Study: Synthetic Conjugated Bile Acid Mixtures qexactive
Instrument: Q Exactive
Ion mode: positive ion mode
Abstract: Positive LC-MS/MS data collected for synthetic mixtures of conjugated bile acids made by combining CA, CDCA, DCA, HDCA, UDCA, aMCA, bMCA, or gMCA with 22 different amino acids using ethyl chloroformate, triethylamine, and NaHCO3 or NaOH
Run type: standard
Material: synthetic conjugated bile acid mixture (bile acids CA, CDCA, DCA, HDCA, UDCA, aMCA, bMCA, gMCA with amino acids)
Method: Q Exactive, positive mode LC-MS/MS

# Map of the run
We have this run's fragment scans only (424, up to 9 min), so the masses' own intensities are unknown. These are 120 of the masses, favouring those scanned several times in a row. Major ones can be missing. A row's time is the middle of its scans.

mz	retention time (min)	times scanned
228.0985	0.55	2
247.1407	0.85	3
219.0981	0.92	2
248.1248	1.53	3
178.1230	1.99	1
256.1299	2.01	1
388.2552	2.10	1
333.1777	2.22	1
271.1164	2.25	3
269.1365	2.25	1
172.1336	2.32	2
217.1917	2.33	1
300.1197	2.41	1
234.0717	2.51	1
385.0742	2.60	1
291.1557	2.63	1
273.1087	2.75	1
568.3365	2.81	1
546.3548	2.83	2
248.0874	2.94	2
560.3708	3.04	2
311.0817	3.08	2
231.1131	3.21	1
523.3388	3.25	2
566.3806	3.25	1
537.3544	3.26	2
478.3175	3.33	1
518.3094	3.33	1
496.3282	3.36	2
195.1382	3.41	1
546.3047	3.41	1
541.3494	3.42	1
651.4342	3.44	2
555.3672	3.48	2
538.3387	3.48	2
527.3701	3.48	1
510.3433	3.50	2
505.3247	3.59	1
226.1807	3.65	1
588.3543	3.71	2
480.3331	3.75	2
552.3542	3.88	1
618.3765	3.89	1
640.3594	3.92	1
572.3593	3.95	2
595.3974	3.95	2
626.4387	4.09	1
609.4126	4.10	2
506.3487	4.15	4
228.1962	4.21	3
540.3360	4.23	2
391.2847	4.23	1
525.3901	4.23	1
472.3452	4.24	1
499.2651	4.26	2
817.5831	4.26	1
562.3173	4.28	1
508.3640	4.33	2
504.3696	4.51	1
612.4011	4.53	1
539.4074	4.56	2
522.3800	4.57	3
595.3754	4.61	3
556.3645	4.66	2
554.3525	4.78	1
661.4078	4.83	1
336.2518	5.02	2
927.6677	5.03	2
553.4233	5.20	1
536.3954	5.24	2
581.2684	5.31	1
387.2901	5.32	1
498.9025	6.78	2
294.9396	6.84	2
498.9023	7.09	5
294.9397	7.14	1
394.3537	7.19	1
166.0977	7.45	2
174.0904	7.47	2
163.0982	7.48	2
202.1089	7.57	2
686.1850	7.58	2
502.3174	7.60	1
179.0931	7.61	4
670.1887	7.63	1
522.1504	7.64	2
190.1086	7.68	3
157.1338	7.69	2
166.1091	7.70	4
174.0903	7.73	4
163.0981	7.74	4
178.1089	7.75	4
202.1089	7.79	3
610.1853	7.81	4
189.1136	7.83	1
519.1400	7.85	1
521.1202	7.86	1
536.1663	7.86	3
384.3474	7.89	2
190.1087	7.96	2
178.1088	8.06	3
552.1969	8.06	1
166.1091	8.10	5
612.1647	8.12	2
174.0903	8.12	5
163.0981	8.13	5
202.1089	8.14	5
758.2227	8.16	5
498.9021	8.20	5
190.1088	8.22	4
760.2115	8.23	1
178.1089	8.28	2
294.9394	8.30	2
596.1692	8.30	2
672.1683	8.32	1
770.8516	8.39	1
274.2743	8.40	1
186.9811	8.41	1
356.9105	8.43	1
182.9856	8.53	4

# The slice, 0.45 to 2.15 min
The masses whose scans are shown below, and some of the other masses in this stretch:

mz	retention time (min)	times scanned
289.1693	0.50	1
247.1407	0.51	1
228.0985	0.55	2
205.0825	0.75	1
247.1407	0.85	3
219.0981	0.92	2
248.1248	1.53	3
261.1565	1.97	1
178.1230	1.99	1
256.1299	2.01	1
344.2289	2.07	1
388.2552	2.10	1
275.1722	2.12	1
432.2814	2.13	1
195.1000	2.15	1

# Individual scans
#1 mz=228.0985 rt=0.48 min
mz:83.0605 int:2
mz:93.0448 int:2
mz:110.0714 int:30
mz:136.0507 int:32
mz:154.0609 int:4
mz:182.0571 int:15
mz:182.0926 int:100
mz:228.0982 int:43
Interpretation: Likely formula C9H13N3O4 ([M+H]+, ion C9H14N3O4+). Likely class: Carboxylic acids and derivatives.
Peak assignments:
m/z 228.0982 precursor
m/z 182.0926 C8H12N3O2+
m/z 182.0571 C7H8N3O3+
m/z 154.0609 C6H8N3O2+
m/z 136.0507 C6H6N3O+
m/z 110.0714 C5H8N3+
Structure candidates for C9H13N3O4 [M+H]+, most likely first:
0.05 3-hydroxypropionyl histidine, O=C(CCO)NC(Cc1cnc[nH]1)C(=O)O
0.04 CC(O)C(=O)NC(Cc1cnc[nH]1)C(=O)O (in silico)
0.04 2-(ethoxycarbonylamino)-3-(1H-imidazol-5-yl)propanoic acid, CCOC(=O)NC(Cc1cnc[nH]1)C(=O)O
0.87 something else

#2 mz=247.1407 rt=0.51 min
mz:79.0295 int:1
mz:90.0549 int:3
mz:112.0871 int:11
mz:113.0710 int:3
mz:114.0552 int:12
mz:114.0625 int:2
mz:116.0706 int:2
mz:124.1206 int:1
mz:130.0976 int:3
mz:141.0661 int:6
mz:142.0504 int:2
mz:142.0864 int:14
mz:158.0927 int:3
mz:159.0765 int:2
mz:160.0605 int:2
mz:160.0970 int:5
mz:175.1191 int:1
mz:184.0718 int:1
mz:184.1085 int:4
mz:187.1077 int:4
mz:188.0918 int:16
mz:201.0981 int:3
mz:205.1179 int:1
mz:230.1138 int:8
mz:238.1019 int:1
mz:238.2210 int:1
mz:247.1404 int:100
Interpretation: Likely formula C9H18N4O4 ([M+H]+, ion C9H19N4O4+).
Peak assignments:
m/z 247.1404 precursor
m/z 230.1138 C9H16N3O4+
m/z 205.1179 C8H17N2O4+
m/z 201.0981 C7H13N4O3+
m/z 188.0918 C8H14NO4+
m/z 187.1077 C8H15N2O3+
m/z 184.1085 C8H14N3O2+
m/z 184.0718 C7H10N3O3+
m/z 175.1191 C6H15N4O2+
m/z 160.0970 C7H14NO3+
m/z 160.0605 C6H10NO4+
m/z 159.0765 C6H11N2O3+
m/z 158.0927 C6H12N3O2+
m/z 142.0864 C7H12NO2+
m/z 142.0504 C6H8NO3+
m/z 141.0661 C6H9N2O2+
m/z 130.0976 C5H12N3O+
m/z 116.0706 C5H10NO2+
m/z 114.0552 C5H8NO2+
m/z 113.0710 C5H9N2O+
m/z 112.0871 C5H10N3+
m/z 90.0549 C3H8NO2+
m/z 79.0295 C4H3N2+
Structure candidates for C9H18N4O4 [M+H]+, most likely first:
0.11 CCOC(=O)NC(CCCN=C(N)N)C(=O)O
0.04 CC(O)C(=O)NC(CCCNC(=N)N)C(=O)O (in silico)
0.04 3-hydroxypropionyl arginine, N=C(NCCCC(N)C(=O)O)NC(=O)CCO
0.81 something else

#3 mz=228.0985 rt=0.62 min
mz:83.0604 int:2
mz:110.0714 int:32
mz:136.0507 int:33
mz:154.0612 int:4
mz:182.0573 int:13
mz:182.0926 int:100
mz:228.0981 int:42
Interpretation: Likely formula C9H13N3O4 ([M+H]+, ion C9H14N3O4+). Likely class: Carboxylic acids and derivatives.
Peak assignments:
m/z 228.0981 precursor
m/z 182.0926 C8H12N3O2+
m/z 136.0507 C6H6N3O+
m/z 110.0714 C5H8N3+
Structure candidates for C9H13N3O4 [M+H]+, most likely first:
0.05 3-hydroxypropionyl histidine, O=C(CCO)NC(Cc1cnc[nH]1)C(=O)O
0.04 CC(O)C(=O)NC(Cc1cnc[nH]1)C(=O)O (in silico)
0.04 2-(ethoxycarbonylamino)-3-(1H-imidazol-5-yl)propanoic acid, CCOC(=O)NC(Cc1cnc[nH]1)C(=O)O
0.87 something else

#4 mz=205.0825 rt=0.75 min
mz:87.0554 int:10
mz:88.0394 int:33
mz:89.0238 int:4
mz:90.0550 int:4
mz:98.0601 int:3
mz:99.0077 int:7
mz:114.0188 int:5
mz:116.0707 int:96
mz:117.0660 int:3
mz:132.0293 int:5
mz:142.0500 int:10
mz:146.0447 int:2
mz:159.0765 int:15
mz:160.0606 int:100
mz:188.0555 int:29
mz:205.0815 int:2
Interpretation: Likely formula C7H12N2O5 ([M+H]+, ion C7H13N2O5+). Likely class: Carboxylic acids and derivatives.
Peak assignments:
m/z 205.0815 precursor
m/z 188.0555 C7H10NO5+
m/z 160.0606 C6H10NO4+
m/z 159.0765 C6H11N2O3+
m/z 142.0500 C6H8NO3+
m/z 132.0293 C4H6NO4+
m/z 116.0707 C5H10NO2+
m/z 114.0188 C4H4NO3+
m/z 99.0077 C4H3O3+
m/z 90.0550 C3H8NO2+
m/z 88.0394 C3H6NO2+
m/z 87.0554 C3H7N2O+
Structure candidates for C7H12N2O5 [M+H]+, most likely first:
0.15 CC(O)C(=O)NC(CC(N)=O)C(=O)O (in silico)
0.05 EOC-Asn, CCOC(=O)NC(CC(N)=O)C(=O)O
0.80 something else

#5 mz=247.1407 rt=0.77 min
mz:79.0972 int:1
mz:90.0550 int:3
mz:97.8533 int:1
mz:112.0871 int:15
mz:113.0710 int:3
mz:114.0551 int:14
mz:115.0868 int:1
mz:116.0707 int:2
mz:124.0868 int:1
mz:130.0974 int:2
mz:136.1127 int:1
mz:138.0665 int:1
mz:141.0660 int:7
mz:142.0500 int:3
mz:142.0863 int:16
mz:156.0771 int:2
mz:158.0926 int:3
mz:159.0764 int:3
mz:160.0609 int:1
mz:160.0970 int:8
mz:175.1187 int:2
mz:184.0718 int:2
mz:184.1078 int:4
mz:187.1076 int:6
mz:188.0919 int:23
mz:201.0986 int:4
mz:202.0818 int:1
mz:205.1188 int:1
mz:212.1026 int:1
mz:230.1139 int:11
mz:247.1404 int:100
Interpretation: Likely formula C9H18N4O4 ([M+H]+, ion C9H19N4O4+). Likely class: Carboxylic acids and derivatives.
Peak assignments:
m/z 247.1404 precursor
m/z 230.1139 C9H16N3O4+
m/z 212.1026 C9H14N3O3+
m/z 205.1188 C8H17N2O4+
m/z 202.0818 C7H12N3O4+
m/z 201.0986 C7H13N4O3+
m/z 188.0919 C8H14NO4+
m/z 187.1076 C8H15N2O3+
m/z 184.1078 C8H14N3O2+
m/z 184.0718 C7H10N3O3+
m/z 175.1187 C6H15N4O2+
m/z 160.0970 C7H14NO3+
m/z 160.0609 C6H10NO4+
m/z 159.0764 C6H11N2O3+
m/z 158.0926 C6H12N3O2+
m/z 156.0771 C6H10N3O2+
m/z 142.0863 C7H12NO2+
m/z 142.0500 C6H8NO3+
m/z 141.0660 C6H9N2O2+
m/z 130.0974 C5H12N3O+
m/z 124.0868 C6H10N3+
m/z 116.0707 C5H10NO2+
m/z 115.0868 C5H11N2O+
m/z 114.0551 C5H8NO2+
m/z 113.0710 C5H9N2O+
m/z 112.0871 C5H10N3+
m/z 90.0550 C3H8NO2+
Structure candidates for C9H18N4O4 [M+H]+, most likely first:
0.11 CCOC(=O)NC(CCCN=C(N)N)C(=O)O
0.04 CC(O)C(=O)NC(CCCNC(=N)N)C(=O)O (in silico)
0.04 3-hydroxypropionyl arginine, N=C(NCCCC(N)C(=O)O)NC(=O)CCO
0.81 something else

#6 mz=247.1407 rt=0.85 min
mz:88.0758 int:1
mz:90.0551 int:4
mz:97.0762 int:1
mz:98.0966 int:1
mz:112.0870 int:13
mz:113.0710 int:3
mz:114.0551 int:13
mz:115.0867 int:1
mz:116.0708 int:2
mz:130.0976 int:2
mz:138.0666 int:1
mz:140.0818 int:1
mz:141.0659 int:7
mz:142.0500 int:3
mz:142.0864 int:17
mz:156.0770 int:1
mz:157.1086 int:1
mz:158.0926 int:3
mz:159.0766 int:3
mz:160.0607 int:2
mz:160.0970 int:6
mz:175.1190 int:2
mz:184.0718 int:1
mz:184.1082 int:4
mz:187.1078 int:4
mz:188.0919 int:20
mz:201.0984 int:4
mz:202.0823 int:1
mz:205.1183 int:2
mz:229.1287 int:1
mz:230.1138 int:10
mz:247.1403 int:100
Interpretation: Likely formula C9H18N4O4 ([M+H]+, ion C9H19N4O4+). Likely class: Carboxylic acids and derivatives.
Peak assignments:
m/z 247.1403 precursor
m/z 230.1138 C9H16N3O4+
m/z 205.1183 C8H17N2O4+
m/z 202.0823 C7H12N3O4+
m/z 201.0984 C7H13N4O3+
m/z 188.0919 C8H14NO4+
m/z 187.1078 C8H15N2O3+
m/z 184.1082 C8H14N3O2+
m/z 184.0718 C7H10N3O3+
m/z 175.1190 C6H15N4O2+
m/z 160.0970 C7H14NO3+
m/z 160.0607 C6H10NO4+
m/z 159.0766 C6H11N2O3+
m/z 158.0926 C6H12N3O2+
m/z 156.0770 C6H10N3O2+
m/z 142.0864 C7H12NO2+
m/z 142.0500 C6H8NO3+
m/z 141.0659 C6H9N2O2+
m/z 138.0666 C6H8N3O+
m/z 130.0976 C5H12N3O+
m/z 116.0708 C5H10NO2+
m/z 115.0867 C5H11N2O+
m/z 114.0551 C5H8NO2+
m/z 113.0710 C5H9N2O+
m/z 112.0870 C5H10N3+
m/z 90.0551 C3H8NO2+
Structure candidates for C9H18N4O4 [M+H]+, most likely first:
0.11 CCOC(=O)NC(CCCN=C(N)N)C(=O)O
0.04 CC(O)C(=O)NC(CCCNC(=N)N)C(=O)O (in silico)
0.04 3-hydroxypropionyl arginine, N=C(NCCCC(N)C(=O)O)NC(=O)CCO
0.81 something else

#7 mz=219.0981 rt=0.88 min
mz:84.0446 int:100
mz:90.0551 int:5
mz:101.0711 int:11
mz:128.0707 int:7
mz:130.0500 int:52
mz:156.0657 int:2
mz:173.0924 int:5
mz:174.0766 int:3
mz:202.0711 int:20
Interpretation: Likely formula C8H14N2O5 ([M+H]+, ion C8H15N2O5+). Likely class: Carboxylic acids and derivatives.
Peak assignments:
m/z 202.0711 C8H12NO5+
m/z 173.0924 C7H13N2O3+
m/z 130.0500 C5H8NO3+
m/z 128.0707 C6H10NO2+
m/z 101.0711 C4H9N2O+
m/z 90.0551 C3H8NO2+
m/z 84.0446 C4H6NO+
Structure candidates for C8H14N2O5 [M+H]+, most likely first:
0.06 N-lactoylglutamine, CC(O)C(=O)NC(CCC(N)=O)C(=O)O
0.04 5-amino-2-[[(1R)-1-carboxyethyl]amino]-5-oxopentanoic acid, CC(NC(CCC(N)=O)C(=O)O)C(=O)O
0.90 something else

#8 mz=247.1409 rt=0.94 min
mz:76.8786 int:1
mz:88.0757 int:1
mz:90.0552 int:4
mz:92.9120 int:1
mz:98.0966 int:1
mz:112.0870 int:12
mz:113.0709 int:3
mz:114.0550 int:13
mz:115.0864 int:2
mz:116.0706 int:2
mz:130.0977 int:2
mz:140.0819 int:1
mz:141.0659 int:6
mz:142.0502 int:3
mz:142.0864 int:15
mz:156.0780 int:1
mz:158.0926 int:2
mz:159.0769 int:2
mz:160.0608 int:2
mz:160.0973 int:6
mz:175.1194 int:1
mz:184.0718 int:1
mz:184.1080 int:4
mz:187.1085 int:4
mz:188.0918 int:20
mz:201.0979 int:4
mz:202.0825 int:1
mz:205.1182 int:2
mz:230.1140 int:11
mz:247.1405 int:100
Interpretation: Likely formula C9H18N4O4 ([M+H]+, ion C9H19N4O4+).
Peak assignments:
m/z 247.1405 precursor
m/z 230.1140 C9H16N3O4+
m/z 205.1182 C8H17N2O4+
m/z 202.0825 C7H12N3O4+
m/z 201.0979 C7H13N4O3+
m/z 188.0918 C8H14NO4+
m/z 187.1085 C8H15N2O3+
m/z 184.1080 C8H14N3O2+
m/z 184.0718 C7H10N3O3+
m/z 175.1194 C6H15N4O2+
m/z 160.0973 C7H14NO3+
m/z 160.0608 C6H10NO4+
m/z 159.0769 C6H11N2O3+
m/z 158.0926 C6H12N3O2+
m/z 142.0864 C7H12NO2+
m/z 142.0502 C6H8NO3+
m/z 141.0659 C6H9N2O2+
m/z 140.0819 C6H10N3O+
m/z 130.0977 C5H12N3O+
m/z 116.0706 C5H10NO2+
m/z 115.0864 C5H11N2O+
m/z 114.0550 C5H8NO2+
m/z 113.0709 C5H9N2O+
m/z 112.0870 C5H10N3+
m/z 90.0552 C3H8NO2+
m/z 88.0757 C4H10NO+
Structure candidates for C9H18N4O4 [M+H]+, most likely first:
0.11 CCOC(=O)NC(CCCN=C(N)N)C(=O)O
0.04 CC(O)C(=O)NC(CCCNC(=N)N)C(=O)O (in silico)
0.04 3-hydroxypropionyl arginine, N=C(NCCCC(N)C(=O)O)NC(=O)CCO
0.81 something else

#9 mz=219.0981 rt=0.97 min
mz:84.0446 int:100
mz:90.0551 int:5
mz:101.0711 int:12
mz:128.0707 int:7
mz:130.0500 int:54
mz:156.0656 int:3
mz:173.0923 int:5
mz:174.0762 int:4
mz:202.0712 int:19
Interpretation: Likely formula C8H14N2O5 ([M+H]+, ion C8H15N2O5+). Likely class: Carboxylic acids and derivatives.
Peak assignments:
m/z 202.0712 C8H12NO5+
m/z 173.0923 C7H13N2O3+
m/z 130.0500 C5H8NO3+
m/z 128.0707 C6H10NO2+
m/z 101.0711 C4H9N2O+
m/z 90.0551 C3H8NO2+
m/z 84.0446 C4H6NO+
Structure candidates for C8H14N2O5 [M+H]+, most likely first:
0.06 N-lactoylglutamine, CC(O)C(=O)NC(CCC(N)=O)C(=O)O
0.04 5-amino-2-[[(1R)-1-carboxyethyl]amino]-5-oxopentanoic acid, CC(NC(CCC(N)=O)C(=O)O)C(=O)O
0.90 something else

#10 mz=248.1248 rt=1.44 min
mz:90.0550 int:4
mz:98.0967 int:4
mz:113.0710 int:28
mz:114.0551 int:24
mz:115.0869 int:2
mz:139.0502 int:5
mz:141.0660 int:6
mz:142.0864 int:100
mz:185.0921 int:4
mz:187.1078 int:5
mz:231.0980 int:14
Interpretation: Likely formula C9H17N3O5 ([M+H]+, ion C9H18N3O5+). Likely class: Carboxylic acids and derivatives.
Peak assignments:
m/z 231.0980 C9H15N2O5+
m/z 187.1078 C8H15N2O3+
m/z 142.0864 C7H12NO2+
m/z 141.0660 C6H9N2O2+
m/z 139.0502 C6H7N2O2+
m/z 114.0551 C5H8NO2+
m/z 113.0710 C5H9N2O+
m/z 98.0967 C6H12N+
Structure candidates for C9H17N3O5 [M+H]+, most likely first:
0.26 CC(NC(CCCNC(N)=O)C(=O)O)C(=O)O
0.11 CCOC(=O)NC(CCCNC(N)=O)C(=O)O (in silico)
0.03 CC(O)C(=O)NC(CCCNC(N)=O)C(=O)O (in silico)
0.60 something else

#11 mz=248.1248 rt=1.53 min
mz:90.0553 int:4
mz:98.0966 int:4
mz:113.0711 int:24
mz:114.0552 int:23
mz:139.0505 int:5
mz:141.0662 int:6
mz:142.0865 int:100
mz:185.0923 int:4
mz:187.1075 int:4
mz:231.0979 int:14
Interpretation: Likely formula C9H17N3O5 ([M+H]+, ion C9H18N3O5+). Likely class: Carboxylic acids and derivatives.
Peak assignments:
m/z 231.0979 C9H15N2O5+
m/z 185.0923 C8H13N2O3+
m/z 142.0865 C7H12NO2+
m/z 141.0662 C6H9N2O2+
m/z 139.0505 C6H7N2O2+
m/z 114.0552 C5H8NO2+
m/z 113.0711 C5H9N2O+
m/z 98.0966 C6H12N+
Structure candidates for C9H17N3O5 [M+H]+, most likely first:
0.26 CC(NC(CCCNC(N)=O)C(=O)O)C(=O)O
0.11 CCOC(=O)NC(CCCNC(N)=O)C(=O)O (in silico)
0.03 CC(O)C(=O)NC(CCCNC(N)=O)C(=O)O (in silico)
0.60 something else

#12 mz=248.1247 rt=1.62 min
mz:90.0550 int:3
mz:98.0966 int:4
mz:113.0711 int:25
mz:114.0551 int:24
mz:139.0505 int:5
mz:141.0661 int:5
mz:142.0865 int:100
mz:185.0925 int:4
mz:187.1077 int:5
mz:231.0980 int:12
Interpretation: Likely formula C9H17N3O5 ([M+H]+, ion C9H18N3O5+). Likely class: Carboxylic acids and derivatives.
Peak assignments:
m/z 231.0980 C9H15N2O5+
m/z 187.1077 C8H15N2O3+
m/z 185.0925 C8H13N2O3+
m/z 142.0865 C7H12NO2+
m/z 141.0661 C6H9N2O2+
m/z 139.0505 C6H7N2O2+
m/z 114.0551 C5H8NO2+
m/z 113.0711 C5H9N2O+
Structure candidates for C9H17N3O5 [M+H]+, most likely first:
0.26 CC(NC(CCCNC(N)=O)C(=O)O)C(=O)O
0.11 CCOC(=O)NC(CCCNC(N)=O)C(=O)O (in silico)
0.03 CC(O)C(=O)NC(CCCNC(N)=O)C(=O)O (in silico)
0.60 something else

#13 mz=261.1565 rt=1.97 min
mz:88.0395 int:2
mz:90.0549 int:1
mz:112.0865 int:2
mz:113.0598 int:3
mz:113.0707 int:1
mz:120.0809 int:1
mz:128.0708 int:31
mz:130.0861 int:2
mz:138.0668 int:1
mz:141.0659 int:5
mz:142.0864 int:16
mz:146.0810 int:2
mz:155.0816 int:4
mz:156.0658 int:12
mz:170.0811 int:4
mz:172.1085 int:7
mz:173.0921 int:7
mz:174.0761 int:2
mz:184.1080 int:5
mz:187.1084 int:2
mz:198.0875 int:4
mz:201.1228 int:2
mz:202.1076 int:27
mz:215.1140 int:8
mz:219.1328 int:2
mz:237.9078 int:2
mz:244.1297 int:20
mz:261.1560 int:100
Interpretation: Likely formula C10H20N4O4 ([M+H]+, ion C10H21N4O4+). Likely class: Carboxylic acids and derivatives.
Peak assignments:
m/z 261.1560 precursor
m/z 244.1297 C10H18N3O4+
m/z 215.1140 C8H15N4O3+
m/z 202.1076 C9H16NO4+
m/z 201.1228 C9H17N2O3+
m/z 198.0875 C8H12N3O3+
m/z 187.1084 C8H15N2O3+
m/z 184.1080 C8H14N3O2+
m/z 174.0761 C7H12NO4+
m/z 173.0921 C7H13N2O3+
m/z 172.1085 C7H14N3O2+
m/z 170.0811 C8H12NO3+
m/z 156.0658 C7H10NO3+
m/z 155.0816 C7H11N2O2+
m/z 146.0810 C6H12NO3+
m/z 142.0864 C7H12NO2+
m/z 141.0659 C6H9N2O2+
m/z 138.0668 C6H8N3O+
m/z 130.0861 C6H12NO2+
m/z 128.0708 C6H10NO2+
m/z 113.0707 C5H9N2O+
m/z 113.0598 C6H9O2+
m/z 112.0865 C5H10N3+
m/z 90.0549 C3H8NO2+
m/z 88.0395 C3H6NO2+

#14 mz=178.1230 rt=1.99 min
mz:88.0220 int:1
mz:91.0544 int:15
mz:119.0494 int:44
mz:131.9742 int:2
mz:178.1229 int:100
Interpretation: Ion formula C11H16NO+; adduct and structure open.
Peak assignments:
m/z 178.1229 precursor
m/z 119.0494 C8H7O+
m/z 91.0544 C7H7+
Structure candidates for C11H16NO [M]+, most likely first:
0.51 trimethyl(phenacyl)azanium, C[N+](C)(C)CC(=O)c1ccccc1
0.49 something else

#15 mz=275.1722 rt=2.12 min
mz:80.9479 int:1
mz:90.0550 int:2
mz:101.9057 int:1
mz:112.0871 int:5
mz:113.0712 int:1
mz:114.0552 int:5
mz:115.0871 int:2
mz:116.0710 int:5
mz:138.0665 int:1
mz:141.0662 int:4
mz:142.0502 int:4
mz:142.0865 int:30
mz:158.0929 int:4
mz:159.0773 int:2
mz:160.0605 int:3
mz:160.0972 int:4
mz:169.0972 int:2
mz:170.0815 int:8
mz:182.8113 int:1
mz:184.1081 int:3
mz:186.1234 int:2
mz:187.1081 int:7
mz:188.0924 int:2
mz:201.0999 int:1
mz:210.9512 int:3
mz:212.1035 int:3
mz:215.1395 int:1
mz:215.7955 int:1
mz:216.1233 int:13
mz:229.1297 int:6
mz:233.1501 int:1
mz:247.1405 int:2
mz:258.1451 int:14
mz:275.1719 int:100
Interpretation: Ion formula C11H23N4O4+; adduct and structure open. Likely class: Carboxylic acids and derivatives.
Peak assignments:
m/z 275.1719 precursor
m/z 258.1451 C11H20N3O4+
m/z 247.1405 C9H19N4O4+
m/z 233.1501 C10H21N2O4+
m/z 229.1297 C9H17N4O3+
m/z 216.1233 C10H18NO4+
m/z 212.1035 C9H14N3O3+
m/z 188.0924 C8H14NO4+
m/z 187.1081 C8H15N2O3+
m/z 186.1234 C8H16N3O2+
m/z 184.1081 C8H14N3O2+
m/z 170.0815 C8H12NO3+
m/z 169.0972 C8H13N2O2+
m/z 160.0972 C7H14NO3+
m/z 160.0605 C6H10NO4+
m/z 159.0773 C6H11N2O3+
m/z 158.0929 C6H12N3O2+
m/z 142.0865 C7H12NO2+
m/z 142.0502 C6H8NO3+
m/z 141.0662 C6H9N2O2+
m/z 116.0710 C5H10NO2+
m/z 115.0871 C5H11N2O+
m/z 114.0552 C5H8NO2+
m/z 113.0712 C5H9N2O+
m/z 112.0871 C5H10N3+
m/z 90.0550 C3H8NO2+

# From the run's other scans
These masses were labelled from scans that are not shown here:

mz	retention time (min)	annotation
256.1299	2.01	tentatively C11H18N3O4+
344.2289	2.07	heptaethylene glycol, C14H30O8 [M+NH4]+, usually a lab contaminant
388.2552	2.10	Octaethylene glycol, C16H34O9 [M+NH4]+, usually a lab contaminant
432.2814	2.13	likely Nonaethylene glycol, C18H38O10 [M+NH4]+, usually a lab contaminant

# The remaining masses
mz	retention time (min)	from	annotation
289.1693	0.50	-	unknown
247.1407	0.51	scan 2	probably C9H18N4O4 [M+H]+
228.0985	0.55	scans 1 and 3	probably C9H13N3O4 [M+H]+
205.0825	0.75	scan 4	probably C7H12N2O5 [M+H]+
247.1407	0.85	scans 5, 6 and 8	probably C9H18N4O4 [M+H]+
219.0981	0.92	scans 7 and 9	probably C8H14N2O5 [M+H]+
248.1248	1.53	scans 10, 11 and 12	probably C9H17N3O5 [M+H]+
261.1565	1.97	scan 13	probably C10H20N4O4 [M+H]+
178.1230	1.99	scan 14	C11H16NO+
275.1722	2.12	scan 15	C11H23N4O4+
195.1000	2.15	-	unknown